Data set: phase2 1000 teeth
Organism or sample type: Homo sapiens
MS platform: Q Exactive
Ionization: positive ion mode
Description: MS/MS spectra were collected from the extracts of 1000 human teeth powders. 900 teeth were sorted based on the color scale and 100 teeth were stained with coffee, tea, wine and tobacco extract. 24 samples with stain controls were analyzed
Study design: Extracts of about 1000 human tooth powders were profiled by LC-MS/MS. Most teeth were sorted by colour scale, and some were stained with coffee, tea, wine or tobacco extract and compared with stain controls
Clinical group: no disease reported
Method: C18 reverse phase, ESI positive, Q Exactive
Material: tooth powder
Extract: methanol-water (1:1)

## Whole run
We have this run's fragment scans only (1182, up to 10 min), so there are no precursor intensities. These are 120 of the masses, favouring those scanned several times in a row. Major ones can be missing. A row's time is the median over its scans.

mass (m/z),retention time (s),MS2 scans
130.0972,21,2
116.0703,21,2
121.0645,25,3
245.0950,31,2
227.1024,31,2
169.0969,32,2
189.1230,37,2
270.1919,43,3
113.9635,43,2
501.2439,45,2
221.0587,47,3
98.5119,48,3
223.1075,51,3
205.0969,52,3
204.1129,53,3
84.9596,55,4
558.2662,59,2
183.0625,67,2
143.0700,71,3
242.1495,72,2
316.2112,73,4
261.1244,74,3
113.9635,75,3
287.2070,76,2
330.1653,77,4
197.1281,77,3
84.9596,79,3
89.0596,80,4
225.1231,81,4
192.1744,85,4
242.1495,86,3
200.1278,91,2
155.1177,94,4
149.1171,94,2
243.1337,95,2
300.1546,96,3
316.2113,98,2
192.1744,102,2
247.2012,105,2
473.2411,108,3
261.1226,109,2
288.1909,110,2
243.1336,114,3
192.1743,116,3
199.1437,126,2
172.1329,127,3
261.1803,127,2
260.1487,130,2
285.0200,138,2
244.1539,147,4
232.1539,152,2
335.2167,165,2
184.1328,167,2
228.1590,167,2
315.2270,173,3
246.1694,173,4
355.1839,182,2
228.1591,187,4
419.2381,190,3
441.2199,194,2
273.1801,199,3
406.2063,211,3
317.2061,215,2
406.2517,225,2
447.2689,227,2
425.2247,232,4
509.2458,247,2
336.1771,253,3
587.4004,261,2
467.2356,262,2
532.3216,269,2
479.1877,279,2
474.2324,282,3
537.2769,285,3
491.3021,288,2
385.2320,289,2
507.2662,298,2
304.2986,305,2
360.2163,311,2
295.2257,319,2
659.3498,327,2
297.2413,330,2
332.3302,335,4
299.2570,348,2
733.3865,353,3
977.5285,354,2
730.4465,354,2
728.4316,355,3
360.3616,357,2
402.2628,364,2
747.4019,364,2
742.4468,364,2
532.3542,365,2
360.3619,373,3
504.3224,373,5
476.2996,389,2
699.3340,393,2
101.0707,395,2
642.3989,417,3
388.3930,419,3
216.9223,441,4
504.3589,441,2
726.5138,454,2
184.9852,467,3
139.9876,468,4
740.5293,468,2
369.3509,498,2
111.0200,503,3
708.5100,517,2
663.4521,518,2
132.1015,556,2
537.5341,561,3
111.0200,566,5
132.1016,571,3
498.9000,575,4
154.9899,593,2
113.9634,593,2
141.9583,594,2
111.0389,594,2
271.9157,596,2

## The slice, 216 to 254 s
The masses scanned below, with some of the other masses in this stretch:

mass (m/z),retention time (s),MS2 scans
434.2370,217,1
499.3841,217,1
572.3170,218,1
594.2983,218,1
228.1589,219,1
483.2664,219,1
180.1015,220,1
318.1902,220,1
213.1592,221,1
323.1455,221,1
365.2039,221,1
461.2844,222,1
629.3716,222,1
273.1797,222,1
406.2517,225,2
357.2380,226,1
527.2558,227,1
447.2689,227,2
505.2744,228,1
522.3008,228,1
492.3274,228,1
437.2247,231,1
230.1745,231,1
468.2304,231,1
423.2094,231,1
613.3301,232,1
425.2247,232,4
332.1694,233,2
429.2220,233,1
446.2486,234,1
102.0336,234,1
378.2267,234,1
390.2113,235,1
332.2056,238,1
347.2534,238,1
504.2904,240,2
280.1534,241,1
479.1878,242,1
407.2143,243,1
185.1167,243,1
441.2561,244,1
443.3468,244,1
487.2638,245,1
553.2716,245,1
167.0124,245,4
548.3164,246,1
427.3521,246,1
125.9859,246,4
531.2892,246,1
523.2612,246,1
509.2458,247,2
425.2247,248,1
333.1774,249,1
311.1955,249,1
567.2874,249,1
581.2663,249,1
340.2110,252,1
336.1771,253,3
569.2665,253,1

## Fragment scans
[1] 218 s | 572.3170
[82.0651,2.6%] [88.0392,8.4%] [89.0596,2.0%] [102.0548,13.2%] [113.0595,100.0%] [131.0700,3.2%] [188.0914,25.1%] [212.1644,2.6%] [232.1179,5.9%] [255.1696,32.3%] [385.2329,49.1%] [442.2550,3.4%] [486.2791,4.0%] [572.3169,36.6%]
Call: Formula candidates: C27H46N3O10+ 0.59. The first would be C27H45N3O10 as [M+H]+. If C27H46N3O10+: fragment formulas: 486.2791 C23H40N3O8+, 385.2329 C19H33N2O6+, 255.1696 C13H23N2O3+, 232.1179 C10H18NO5+, 188.0914 C8H14NO4+, 113.0595 C6H9O2+, 102.0548 C4H8NO2+, 88.0392 C3H6NO2+. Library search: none.

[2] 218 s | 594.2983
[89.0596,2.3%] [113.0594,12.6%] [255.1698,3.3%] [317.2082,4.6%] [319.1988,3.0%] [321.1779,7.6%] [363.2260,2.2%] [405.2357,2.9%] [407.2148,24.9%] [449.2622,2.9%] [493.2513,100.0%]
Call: Low-mass fragments fit 113.0594 C6H9O2+. Formula candidates: C27H45N3NaO10+ 0.18. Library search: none.

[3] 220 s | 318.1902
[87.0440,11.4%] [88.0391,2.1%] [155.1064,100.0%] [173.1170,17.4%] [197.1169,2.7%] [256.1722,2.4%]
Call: Tentative composition C15H28NO6+. (p = 0.89).
Assigned peaks:
m/z 87.0440 C4H7O2+
m/z 155.1064 C9H15O2+
m/z 173.1170 C9H17O3+

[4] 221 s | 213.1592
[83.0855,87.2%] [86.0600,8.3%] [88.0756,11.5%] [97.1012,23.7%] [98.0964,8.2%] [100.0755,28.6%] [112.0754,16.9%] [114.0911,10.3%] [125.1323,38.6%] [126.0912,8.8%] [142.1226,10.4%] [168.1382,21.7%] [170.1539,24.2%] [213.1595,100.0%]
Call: Likely formula C11H20N2O2 ([M+H]+, ion C11H21N2O2+). (p = 0.94).
Assigned peaks:
m/z 83.0855 C6H11+
m/z 86.0600 C4H8NO+
m/z 88.0756 C4H10NO+
m/z 97.1012 C7H13+
m/z 98.0964 C6H12N+
m/z 100.0755 C5H10NO+
m/z 112.0754 C6H10NO+
m/z 114.0911 C6H12NO+
m/z 125.1323 C9H17+
m/z 126.0912 C7H12NO+
m/z 142.1226 C8H16NO+
m/z 168.1382 C10H18NO+
m/z 170.1539 C10H20NO+
m/z 213.1595 C11H21N2O2+ (precursor)

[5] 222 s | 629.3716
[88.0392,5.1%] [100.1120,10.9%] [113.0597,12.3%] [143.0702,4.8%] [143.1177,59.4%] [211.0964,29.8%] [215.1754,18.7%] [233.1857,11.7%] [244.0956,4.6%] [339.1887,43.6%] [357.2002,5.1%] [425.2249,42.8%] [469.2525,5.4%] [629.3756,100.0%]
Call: Low-mass fragments fit 143.1177 C7H15N2O+, 143.0702 C7H11O3+, 113.0597 C6H9O2+, 100.1120 C6H14N+, 88.0392 C3H6NO2+. No confident formula. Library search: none.

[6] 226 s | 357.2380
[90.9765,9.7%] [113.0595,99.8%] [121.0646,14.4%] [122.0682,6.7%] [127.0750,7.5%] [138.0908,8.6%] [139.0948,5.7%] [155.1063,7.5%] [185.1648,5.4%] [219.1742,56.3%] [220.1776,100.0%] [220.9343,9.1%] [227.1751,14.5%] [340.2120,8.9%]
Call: Tentative composition C18H33N2O5+. (p = 0.64).
Assigned peaks:
m/z 113.0595 C6H9O2+
m/z 121.0646 C8H9O+
m/z 127.0750 C7H11O2+
m/z 138.0908 C8H12NO+
m/z 155.1063 C9H15O2+
m/z 185.1648 C10H21N2O+
m/z 219.1742 C15H23O+
m/z 227.1751 C12H23N2O2+
m/z 340.2120 C18H30NO5+

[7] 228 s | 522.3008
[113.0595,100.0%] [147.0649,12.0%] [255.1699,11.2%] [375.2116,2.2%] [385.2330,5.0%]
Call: Tentative composition C23H44N3O10+. This ion alone may not settle the call. (p = 0.77).
Assigned peaks:
m/z 113.0595 C6H9O2+
m/z 147.0649 C6H11O4+
m/z 255.1699 C13H23N2O3+
m/z 385.2330 C19H33N2O6+

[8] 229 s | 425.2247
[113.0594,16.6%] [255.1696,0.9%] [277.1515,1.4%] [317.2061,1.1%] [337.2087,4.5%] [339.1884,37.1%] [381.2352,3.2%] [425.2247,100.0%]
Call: Likely formula C19H34N2O7 ([M+Na]+, ion C19H34N2NaO7+). (p = 0.88). Likely class: Carboxylic acids and derivatives.
Structure candidates for C19H34N2O7 [M+Na]+, most likely first:
C=C(C)C(=O)OCCOC(=O)NCC(C)(C)CC(C)CCNC(=O)OCCO: 0.11
C=C(C)C(=O)OCCOC(=O)NCCC(C)CC(C)(C)CNC(=O)OCCO: 0.09
C=C(C)C(=O)OCCOC(=O)NCC(C)CC(C)(C)CCNC(=O)OCCO (in silico): 0.07
C=C(C)C(=O)OCCOC(=O)NCCC(C)(C)CC(C)CNC(=O)OCCO (in silico): 0.06
other: 0.67
Assigned peaks:
m/z 113.0594 C6H9O2+
m/z 337.2087 C16H30N2NaO4+
m/z 339.1884 C15H28N2NaO5+
m/z 381.2352 C18H34N2NaO5+
m/z 425.2247 C19H34N2NaO7+ (precursor)

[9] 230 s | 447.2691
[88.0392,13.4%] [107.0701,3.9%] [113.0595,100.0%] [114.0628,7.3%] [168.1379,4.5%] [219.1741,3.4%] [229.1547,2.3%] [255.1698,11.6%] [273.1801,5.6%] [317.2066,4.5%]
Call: Tentative composition C21H39N2O8+. (p = 0.51).
Assigned peaks:
m/z 88.0392 C3H6NO2+
m/z 113.0595 C6H9O2+
m/z 168.1379 C10H18NO+
m/z 255.1698 C13H23N2O3+
m/z 273.1801 C13H25N2O4+
m/z 317.2066 C15H29N2O5+

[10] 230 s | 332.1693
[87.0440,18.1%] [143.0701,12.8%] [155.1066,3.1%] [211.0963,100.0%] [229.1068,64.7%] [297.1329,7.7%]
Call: Composition C15H26NO7+; not identified further. (p = 0.94).
Assigned peaks:
m/z 87.0440 C4H7O2+
m/z 143.0701 C7H11O3+
m/z 211.0963 C11H15O4+
m/z 229.1068 C11H17O5+
m/z 297.1329 C15H21O6+

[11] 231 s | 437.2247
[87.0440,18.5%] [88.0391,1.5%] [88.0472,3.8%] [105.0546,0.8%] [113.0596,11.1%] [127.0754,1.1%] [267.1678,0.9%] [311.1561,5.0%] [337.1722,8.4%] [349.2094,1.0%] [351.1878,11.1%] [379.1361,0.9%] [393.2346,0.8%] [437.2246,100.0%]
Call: Low-mass fragments fit 127.0754 C7H11O2+, 113.0596 C6H9O2+, 88.0391 C3H6NO2+, 87.0440 C4H7O2+. Formula candidates: C20H34N2NaO7+ 0.43. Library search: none.

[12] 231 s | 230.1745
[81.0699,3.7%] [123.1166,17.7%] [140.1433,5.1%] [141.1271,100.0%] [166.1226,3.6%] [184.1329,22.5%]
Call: Likely formula C12H23NO3 ([M+H]+, ion C12H24NO3+). (p = 0.88).
Assigned peaks:
m/z 123.1166 C9H15+
m/z 140.1433 C9H18N+
m/z 141.1271 C9H17O+
m/z 184.1329 C10H18NO2+

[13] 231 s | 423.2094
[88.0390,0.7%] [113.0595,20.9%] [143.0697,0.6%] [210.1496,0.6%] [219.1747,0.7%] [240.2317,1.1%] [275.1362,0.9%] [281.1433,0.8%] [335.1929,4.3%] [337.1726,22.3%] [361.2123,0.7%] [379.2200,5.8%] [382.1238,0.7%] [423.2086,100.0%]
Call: Tentative composition C19H32N2NaO7+. This ion alone may not settle the call. (p = 0.60).
Assigned peaks:
m/z 113.0595 C6H9O2+
m/z 240.2317 C15H30NO+
m/z 275.1362 C13H20N2NaO3+
m/z 335.1929 C16H28N2NaO4+
m/z 337.1726 C15H26N2NaO5+
m/z 379.2200 C18H32N2NaO5+
m/z 423.2086 C19H32N2NaO7+ (precursor)

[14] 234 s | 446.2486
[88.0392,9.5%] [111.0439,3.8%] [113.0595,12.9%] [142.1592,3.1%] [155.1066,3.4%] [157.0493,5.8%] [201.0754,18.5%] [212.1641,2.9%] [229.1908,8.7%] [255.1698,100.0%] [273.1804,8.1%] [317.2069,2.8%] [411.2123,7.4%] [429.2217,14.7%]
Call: Composition C20H36N3O8+; not identified further. (p = 0.96).
Assigned peaks:
m/z 88.0392 C3H6NO2+
m/z 113.0595 C6H9O2+
m/z 157.0493 C7H9O4+
m/z 201.0754 C9H13O5+
m/z 229.1908 C12H25N2O2+
m/z 255.1698 C13H23N2O3+
m/z 273.1804 C13H25N2O4+
m/z 411.2123 C20H31N2O7+
m/z 429.2217 C20H33N2O8+

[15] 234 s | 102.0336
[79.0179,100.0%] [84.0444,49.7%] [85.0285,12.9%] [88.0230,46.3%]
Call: Tentative composition C7H4N+. This ion alone may not settle the call. Much of the strong signal is not assigned to this ion.

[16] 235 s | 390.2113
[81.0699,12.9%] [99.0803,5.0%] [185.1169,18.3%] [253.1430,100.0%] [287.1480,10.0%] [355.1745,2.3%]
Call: Likely formula C18H28O8 ([M+NH4]+, ion C18H32NO8+). (p = 0.99).
Assigned peaks:
m/z 81.0699 C6H9+
m/z 99.0803 C6H11O+
m/z 185.1169 C10H17O3+
m/z 253.1430 C14H21O4+
m/z 287.1480 C14H23O6+

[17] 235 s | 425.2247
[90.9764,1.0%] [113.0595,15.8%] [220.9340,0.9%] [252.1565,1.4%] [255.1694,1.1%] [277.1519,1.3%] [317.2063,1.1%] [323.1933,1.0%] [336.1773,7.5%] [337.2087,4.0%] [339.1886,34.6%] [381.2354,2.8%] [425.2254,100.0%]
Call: Likely formula C19H34N2O7 ([M+Na]+, ion C19H34N2NaO7+). (p = 0.87). Likely class: Carboxylic acids and derivatives.
Structure candidates for C19H34N2O7 [M+Na]+, most likely first:
C=C(C)C(=O)OCCOC(=O)NCC(C)(C)CC(C)CCNC(=O)OCCO: 0.11
C=C(C)C(=O)OCCOC(=O)NCCC(C)CC(C)(C)CNC(=O)OCCO: 0.09
C=C(C)C(=O)OCCOC(=O)NCC(C)CC(C)(C)CCNC(=O)OCCO (in silico): 0.07
C=C(C)C(=O)OCCOC(=O)NCCC(C)(C)CC(C)CNC(=O)OCCO (in silico): 0.06
other: 0.67
Assigned peaks:
m/z 113.0595 C6H9O2+
m/z 252.1565 C12H23NNaO3+
m/z 336.1773 C16H27NNaO5+
m/z 337.2087 C16H30N2NaO4+
m/z 339.1886 C15H28N2NaO5+
m/z 381.2354 C18H34N2NaO5+
m/z 425.2254 C19H34N2NaO7+ (precursor)

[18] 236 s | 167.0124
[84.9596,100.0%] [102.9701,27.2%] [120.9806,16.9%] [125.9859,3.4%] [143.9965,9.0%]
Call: Likely inorganic or metal-containing ion. (p = 0.80)

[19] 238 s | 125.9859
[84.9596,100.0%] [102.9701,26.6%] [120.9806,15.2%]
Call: Reads as calcium adduct ion (CaC3H4NO2+). (p = 0.65)

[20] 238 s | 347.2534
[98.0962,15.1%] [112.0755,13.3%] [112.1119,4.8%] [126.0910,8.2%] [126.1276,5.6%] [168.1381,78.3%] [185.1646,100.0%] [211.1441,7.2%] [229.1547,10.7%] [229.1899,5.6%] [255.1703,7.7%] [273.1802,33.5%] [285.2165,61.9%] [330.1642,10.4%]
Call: Likely formula C17H34N2O5 ([M+H]+, ion C17H35N2O5+). (p = 0.99).
Assigned peaks:
m/z 98.0962 C6H12N+
m/z 112.0755 C6H10NO+
m/z 112.1119 C7H14N+
m/z 126.0910 C7H12NO+
m/z 126.1276 C8H16N+
m/z 168.1381 C10H18NO+
m/z 185.1646 C10H21N2O+
m/z 229.1547 C11H21N2O3+
m/z 229.1899 C12H25N2O2+
m/z 273.1802 C13H25N2O4+
m/z 285.2165 C15H29N2O3+

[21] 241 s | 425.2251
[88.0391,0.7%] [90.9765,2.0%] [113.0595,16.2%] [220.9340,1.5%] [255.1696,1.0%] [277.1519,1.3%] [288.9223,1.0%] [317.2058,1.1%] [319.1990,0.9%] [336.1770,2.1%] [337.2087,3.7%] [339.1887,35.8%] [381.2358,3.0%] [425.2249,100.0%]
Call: Likely formula C19H34N2O7 ([M+Na]+, ion C19H34N2NaO7+). (p = 0.87).
Structure candidates for C19H34N2O7 [M+Na]+, most likely first:
C=C(C)C(=O)OCCOC(=O)NCC(C)(C)CC(C)CCNC(=O)OCCO: 0.11
C=C(C)C(=O)OCCOC(=O)NCCC(C)CC(C)(C)CNC(=O)OCCO: 0.09
C=C(C)C(=O)OCCOC(=O)NCC(C)CC(C)(C)CCNC(=O)OCCO (in silico): 0.07
C=C(C)C(=O)OCCOC(=O)NCCC(C)(C)CC(C)CNC(=O)OCCO (in silico): 0.06
other: 0.67
Assigned peaks:
m/z 113.0595 C6H9O2+
m/z 336.1770 C16H27NNaO5+
m/z 337.2087 C16H30N2NaO4+
m/z 339.1887 C15H28N2NaO5+
m/z 381.2358 C18H34N2NaO5+
m/z 425.2249 C19H34N2NaO7+ (precursor)

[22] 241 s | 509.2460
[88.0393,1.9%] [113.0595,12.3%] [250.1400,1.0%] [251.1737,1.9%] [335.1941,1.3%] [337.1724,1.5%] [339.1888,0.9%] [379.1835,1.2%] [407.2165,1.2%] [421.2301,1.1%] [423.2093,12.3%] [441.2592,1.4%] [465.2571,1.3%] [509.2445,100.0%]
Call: Likely formula C23H38N2O9 ([M+Na]+, ion C23H38N2NaO9+). (p = 0.77).
Structure candidates for C23H38N2O9 [M+Na]+, most likely first:
C=C(C)C(=O)OCCOC(=O)NCCC(C)(CO)CC(C)CNC(=O)OCCOC(=O)C(=C)C (in silico): 0.10
C=C(C)C(=O)OCCOC(=O)NCC(C)CC(C)(C)C(O)CNC(=O)OCCOC(=O)C(=C)C (in silico): 0.07
C=C(C)C(=O)OCCOC(=O)NCCC(C)(C)CC(C)(O)CNC(=O)OCCOC(=O)C(=C)C (in silico): 0.03
other: 0.80
Assigned peaks:
m/z 88.0393 C3H6NO2+
m/z 113.0595 C6H9O2+
m/z 250.1400 C12H21NNaO3+
m/z 335.1941 C16H28N2NaO4+
m/z 337.1724 C15H26N2NaO5+
m/z 339.1888 C15H28N2NaO5+
m/z 379.1835 C17H28N2NaO6+
m/z 407.2165 C21H31N2O6+
m/z 421.2301 C20H34N2NaO6+
m/z 423.2093 C19H32N2NaO7+
m/z 441.2592 C22H37N2O7+
m/z 465.2571 C22H38N2NaO7+
m/z 509.2445 C23H38N2NaO9+ (precursor)

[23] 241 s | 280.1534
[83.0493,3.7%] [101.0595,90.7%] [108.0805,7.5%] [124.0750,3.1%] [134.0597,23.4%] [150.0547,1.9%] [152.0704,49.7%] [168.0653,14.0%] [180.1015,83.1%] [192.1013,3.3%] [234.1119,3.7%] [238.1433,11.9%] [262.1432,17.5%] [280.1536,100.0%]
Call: Composition C15H22NO4+; not identified further. (p = 0.99).
Assigned peaks:
m/z 83.0493 C5H7O+
m/z 101.0595 C5H9O2+
m/z 108.0805 C7H10N+
m/z 134.0597 C8H8NO+
m/z 152.0704 C8H10NO2+
m/z 168.0653 C8H10NO3+
m/z 180.1015 C10H14NO2+
m/z 234.1119 C13H16NO3+
m/z 238.1433 C13H20NO3+
m/z 262.1432 C15H20NO3+
m/z 280.1536 C15H22NO4+ (precursor)

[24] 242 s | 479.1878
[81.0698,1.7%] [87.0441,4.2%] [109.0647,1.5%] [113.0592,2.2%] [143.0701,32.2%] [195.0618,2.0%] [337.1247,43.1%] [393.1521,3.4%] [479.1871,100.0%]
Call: Likely formula C22H32O10 ([M+Na]+, ion C22H32NaO10+). (p = 0.97).
Structure candidates for C22H32O10 [M+Na]+, most likely first:
C=C(C)C(=O)OCC(O)COC(=O)C1CCCCC1C(=O)OCC(O)COC(=O)C(=C)C: 0.08
C=C(C)C(=O)OCC(O)COC(=O)C1CCC(C(=O)OCC(O)COC(=O)C(=C)C)CC1: 0.04
C=C(C)C(=O)OCC(O)COC(=O)C(=C)CC(C)(C)C(=O)OCC(O)COC(=O)C(=C)C: 0.03
other: 0.85
Assigned peaks:
m/z 87.0441 C4H7O2+
m/z 113.0592 C6H9O2+
m/z 143.0701 C7H11O3+
m/z 195.0618 C8H12NaO4+
m/z 337.1247 C15H22NaO7+
m/z 479.1871 C22H32NaO10+ (precursor)

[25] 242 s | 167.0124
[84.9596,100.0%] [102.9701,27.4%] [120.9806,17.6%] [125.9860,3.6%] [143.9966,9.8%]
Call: Likely inorganic or metal-containing ion. (p = 0.80)

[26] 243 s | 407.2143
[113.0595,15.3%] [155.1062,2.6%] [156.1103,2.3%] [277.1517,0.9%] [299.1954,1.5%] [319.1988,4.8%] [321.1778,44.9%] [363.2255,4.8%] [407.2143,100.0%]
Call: Likely formula C19H32N2O6 ([M+Na]+, ion C19H32N2NaO6+). (p = 0.95).
Structure candidates for C19H32N2O6 [M+Na]+, most likely first:
C=C(C)C(=O)OCCOC(=O)NC1CC(C)(C)CC(C)(CNC(=O)OC)C1: 0.19
C=C(C)C(=O)OCCOC(=O)NCC1(C)CC(NC(=O)OC)CC(C)(C)C1 (in silico): 0.12
other: 0.69
Assigned peaks:
m/z 113.0595 C6H9O2+
m/z 155.1062 C9H15O2+
m/z 319.1988 C16H28N2NaO3+
m/z 321.1778 C15H26N2NaO4+
m/z 363.2255 C18H32N2NaO4+
m/z 407.2143 C19H32N2NaO6+ (precursor)

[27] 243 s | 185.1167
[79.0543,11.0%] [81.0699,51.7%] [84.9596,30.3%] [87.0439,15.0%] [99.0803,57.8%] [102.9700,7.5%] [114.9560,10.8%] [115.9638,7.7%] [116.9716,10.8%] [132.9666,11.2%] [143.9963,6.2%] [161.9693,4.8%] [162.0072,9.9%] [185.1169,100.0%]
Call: Composition C10H17O3+; not identified further. (p = 0.98).
Assigned peaks:
m/z 79.0543 C6H7+
m/z 81.0699 C6H9+
m/z 87.0439 C4H7O2+
m/z 99.0803 C6H11O+
m/z 185.1169 C10H17O3+ (precursor)

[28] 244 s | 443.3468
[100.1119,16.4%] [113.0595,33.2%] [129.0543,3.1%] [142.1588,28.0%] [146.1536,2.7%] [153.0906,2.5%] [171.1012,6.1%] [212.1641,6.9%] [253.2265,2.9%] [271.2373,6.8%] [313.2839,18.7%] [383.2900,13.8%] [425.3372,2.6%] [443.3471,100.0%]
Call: Composition C24H47N2O5+; not identified further. (p = 0.94).
Assigned peaks:
m/z 100.1119 C6H14N+
m/z 113.0595 C6H9O2+
m/z 129.0543 C6H9O3+
m/z 142.1588 C9H20N+
m/z 146.1536 C8H20NO+
m/z 153.0906 C9H13O2+
m/z 171.1012 C9H15O3+
m/z 212.1641 C12H22NO2+
m/z 253.2265 C15H29N2O+
m/z 271.2373 C15H31N2O2+
m/z 313.2839 C18H37N2O2+
m/z 383.2900 C21H39N2O4+
m/z 425.3372 C24H45N2O4+
m/z 443.3471 C24H47N2O5+ (precursor)

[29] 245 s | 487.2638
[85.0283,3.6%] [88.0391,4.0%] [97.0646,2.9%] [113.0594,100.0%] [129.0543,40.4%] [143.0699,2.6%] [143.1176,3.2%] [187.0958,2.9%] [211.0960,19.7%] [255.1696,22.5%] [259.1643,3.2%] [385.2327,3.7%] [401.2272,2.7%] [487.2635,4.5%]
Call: Comes out with scan 22, and the two masses fit one molecule, C23H38N2O9, as [M+Na]+ there and [M+H]+ here. The ion is then C23H39N2O9+.
Assigned peaks:
m/z 88.0391 C3H6NO2+
m/z 113.0594 C6H9O2+
m/z 129.0543 C6H9O3+
m/z 211.0960 C11H15O4+
m/z 255.1696 C13H23N2O3+
m/z 487.2635 C23H39N2O9+ (precursor)

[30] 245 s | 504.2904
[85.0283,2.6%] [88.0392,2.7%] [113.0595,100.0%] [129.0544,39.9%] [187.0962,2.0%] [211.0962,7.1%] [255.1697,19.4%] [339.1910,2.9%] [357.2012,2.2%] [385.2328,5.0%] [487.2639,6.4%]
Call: Composition C23H42N3O9+; not identified further. (p = 1.00).
Assigned peaks:
m/z 113.0595 C6H9O2+
m/z 129.0544 C6H9O3+
m/z 211.0962 C11H15O4+
m/z 255.1697 C13H23N2O3+
m/z 385.2328 C19H33N2O6+
m/z 487.2639 C23H39N2O9+

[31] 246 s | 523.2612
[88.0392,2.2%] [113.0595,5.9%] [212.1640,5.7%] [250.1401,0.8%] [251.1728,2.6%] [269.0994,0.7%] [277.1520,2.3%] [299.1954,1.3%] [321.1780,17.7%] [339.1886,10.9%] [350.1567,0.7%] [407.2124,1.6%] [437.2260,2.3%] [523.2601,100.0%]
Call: Low-mass fragments fit 113.0595 C6H9O2+, 88.0392 C3H6NO2+. No confident formula. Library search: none.

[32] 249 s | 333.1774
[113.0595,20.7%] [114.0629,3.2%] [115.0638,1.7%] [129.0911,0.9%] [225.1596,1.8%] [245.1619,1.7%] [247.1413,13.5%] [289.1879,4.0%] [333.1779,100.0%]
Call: Likely formula C16H26N2O4 ([M+Na]+, ion C16H26N2NaO4+). (p = 0.80).
Assigned peaks:
m/z 113.0595 C6H9O2+
m/z 129.0911 C7H13O2+
m/z 225.1596 C12H21N2O2+
m/z 245.1619 C13H22N2NaO+
m/z 247.1413 C12H20N2NaO2+
m/z 289.1879 C15H26N2NaO2+
m/z 333.1779 C16H26N2NaO4+ (precursor)

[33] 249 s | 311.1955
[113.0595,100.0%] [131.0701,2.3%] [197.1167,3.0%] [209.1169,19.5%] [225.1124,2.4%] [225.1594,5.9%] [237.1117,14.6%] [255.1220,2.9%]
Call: Comes out with scan 32, and the two masses fit one molecule, C16H26N2O4, as [M+Na]+ there and [M+H]+ here. That would make the ion C16H27N2O4+.
Assigned peaks:
m/z 113.0595 C6H9O2+
m/z 209.1169 C12H17O3+
m/z 225.1594 C12H21N2O2+
m/z 237.1117 C13H17O4+

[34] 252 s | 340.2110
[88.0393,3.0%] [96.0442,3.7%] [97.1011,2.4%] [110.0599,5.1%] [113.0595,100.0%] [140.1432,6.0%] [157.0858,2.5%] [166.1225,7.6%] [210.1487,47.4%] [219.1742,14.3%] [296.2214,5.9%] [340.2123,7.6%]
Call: Composition C18H30NO5+; not identified further. (p = 0.97).
Assigned peaks:
m/z 110.0599 C6H8NO+
m/z 113.0595 C6H9O2+
m/z 140.1432 C9H18N+
m/z 166.1225 C10H16NO+
m/z 210.1487 C12H20NO2+
m/z 219.1742 C15H23O+
m/z 296.2214 C17H30NO3+
m/z 340.2123 C18H30NO5+ (precursor)

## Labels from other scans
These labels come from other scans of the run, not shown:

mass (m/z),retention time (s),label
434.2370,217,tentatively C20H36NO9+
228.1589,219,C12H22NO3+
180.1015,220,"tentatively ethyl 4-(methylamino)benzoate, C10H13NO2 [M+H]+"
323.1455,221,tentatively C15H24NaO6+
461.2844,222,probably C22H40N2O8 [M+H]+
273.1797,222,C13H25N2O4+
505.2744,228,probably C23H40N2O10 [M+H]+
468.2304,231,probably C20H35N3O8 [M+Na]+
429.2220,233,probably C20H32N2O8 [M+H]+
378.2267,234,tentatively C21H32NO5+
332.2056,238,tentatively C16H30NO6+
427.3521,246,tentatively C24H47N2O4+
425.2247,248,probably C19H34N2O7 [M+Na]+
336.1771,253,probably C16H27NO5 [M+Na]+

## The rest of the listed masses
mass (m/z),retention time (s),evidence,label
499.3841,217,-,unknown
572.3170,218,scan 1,unknown
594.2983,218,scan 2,unknown
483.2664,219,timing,probably [M+Na]+ of the molecule that gives 461.2844 (C22H40N2O8)
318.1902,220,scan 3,tentatively C15H28NO6+
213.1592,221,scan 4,probably C11H20N2O2 [M+H]+
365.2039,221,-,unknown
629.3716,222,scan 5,unknown
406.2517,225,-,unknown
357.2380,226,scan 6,tentatively C18H33N2O5+
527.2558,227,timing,probably [M+Na]+ of the molecule that gives 505.2744 (C23H40N2O10)
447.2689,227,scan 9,tentatively C21H39N2O8+
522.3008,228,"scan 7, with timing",probably [M+NH4]+ of the molecule that gives 505.2744 (C23H40N2O10)
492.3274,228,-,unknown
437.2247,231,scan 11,unknown
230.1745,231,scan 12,probably C12H23NO3 [M+H]+
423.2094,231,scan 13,tentatively C19H32N2NaO7+
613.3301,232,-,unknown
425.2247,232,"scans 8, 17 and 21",probably C19H34N2O7 [M+Na]+
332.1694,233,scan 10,C15H26NO7+
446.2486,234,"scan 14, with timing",probably [M+NH4]+ of the molecule that gives 429.2220 (C20H32N2O8)
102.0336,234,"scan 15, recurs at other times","tentatively C7H4N+ (the spectrum may be mixed) (perhaps background, or a peak's tail)"
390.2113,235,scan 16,probably C18H28O8 [M+NH4]+
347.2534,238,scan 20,probably C17H34N2O5 [M+H]+
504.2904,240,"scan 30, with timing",probably [M+NH4]+ of the molecule that gives 487.2638 (C23H38N2O9)
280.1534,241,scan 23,C15H22NO4+
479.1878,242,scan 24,probably C22H32O10 [M+Na]+
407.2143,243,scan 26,probably C19H32N2O6 [M+Na]+
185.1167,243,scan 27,C10H17O3+
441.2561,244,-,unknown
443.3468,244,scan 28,C24H47N2O5+
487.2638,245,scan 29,probably C23H38N2O9 [M+H]+
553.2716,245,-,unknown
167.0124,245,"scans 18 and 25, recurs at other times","probably an inorganic or metal-containing ion (perhaps background, or a peak's tail)"
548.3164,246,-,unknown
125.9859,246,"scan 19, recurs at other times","probably a calcium adduct ion (perhaps background, or a peak's tail)"
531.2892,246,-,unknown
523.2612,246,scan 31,unknown
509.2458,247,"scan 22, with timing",probably [M+Na]+ of the molecule that gives 487.2638 (C23H38N2O9)
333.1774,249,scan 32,probably C16H26N2O4 [M+Na]+
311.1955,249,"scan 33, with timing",probably [M+H]+ of the molecule that gives 333.1774 (C16H26N2O4)
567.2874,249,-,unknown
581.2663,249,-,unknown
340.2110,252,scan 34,C18H30NO5+
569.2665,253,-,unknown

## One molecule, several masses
- At 222 s, 2 masses probably come from one molecule, C22H40N2O8: 461.2844 [M+H]+ and 483.2664 [M+Na]+.
- At 228 s, 3 masses probably come from one molecule, C23H40N2O10: 505.2744 [M+H]+, 527.2558 [M+Na]+ and 522.3008 [M+NH4]+.
- At 233 s, 2 masses probably come from one molecule, C20H32N2O8: 429.2220 [M+H]+ and 446.2486 [M+NH4]+.
- At 245 s, 3 masses probably come from one molecule, C23H38N2O9: 487.2638 [M+H]+, 509.2458 [M+Na]+ and 504.2904 [M+NH4]+.
- At 249 s, 2 masses probably come from one molecule, C16H26N2O4: 333.1774 [M+Na]+ and 311.1955 [M+H]+.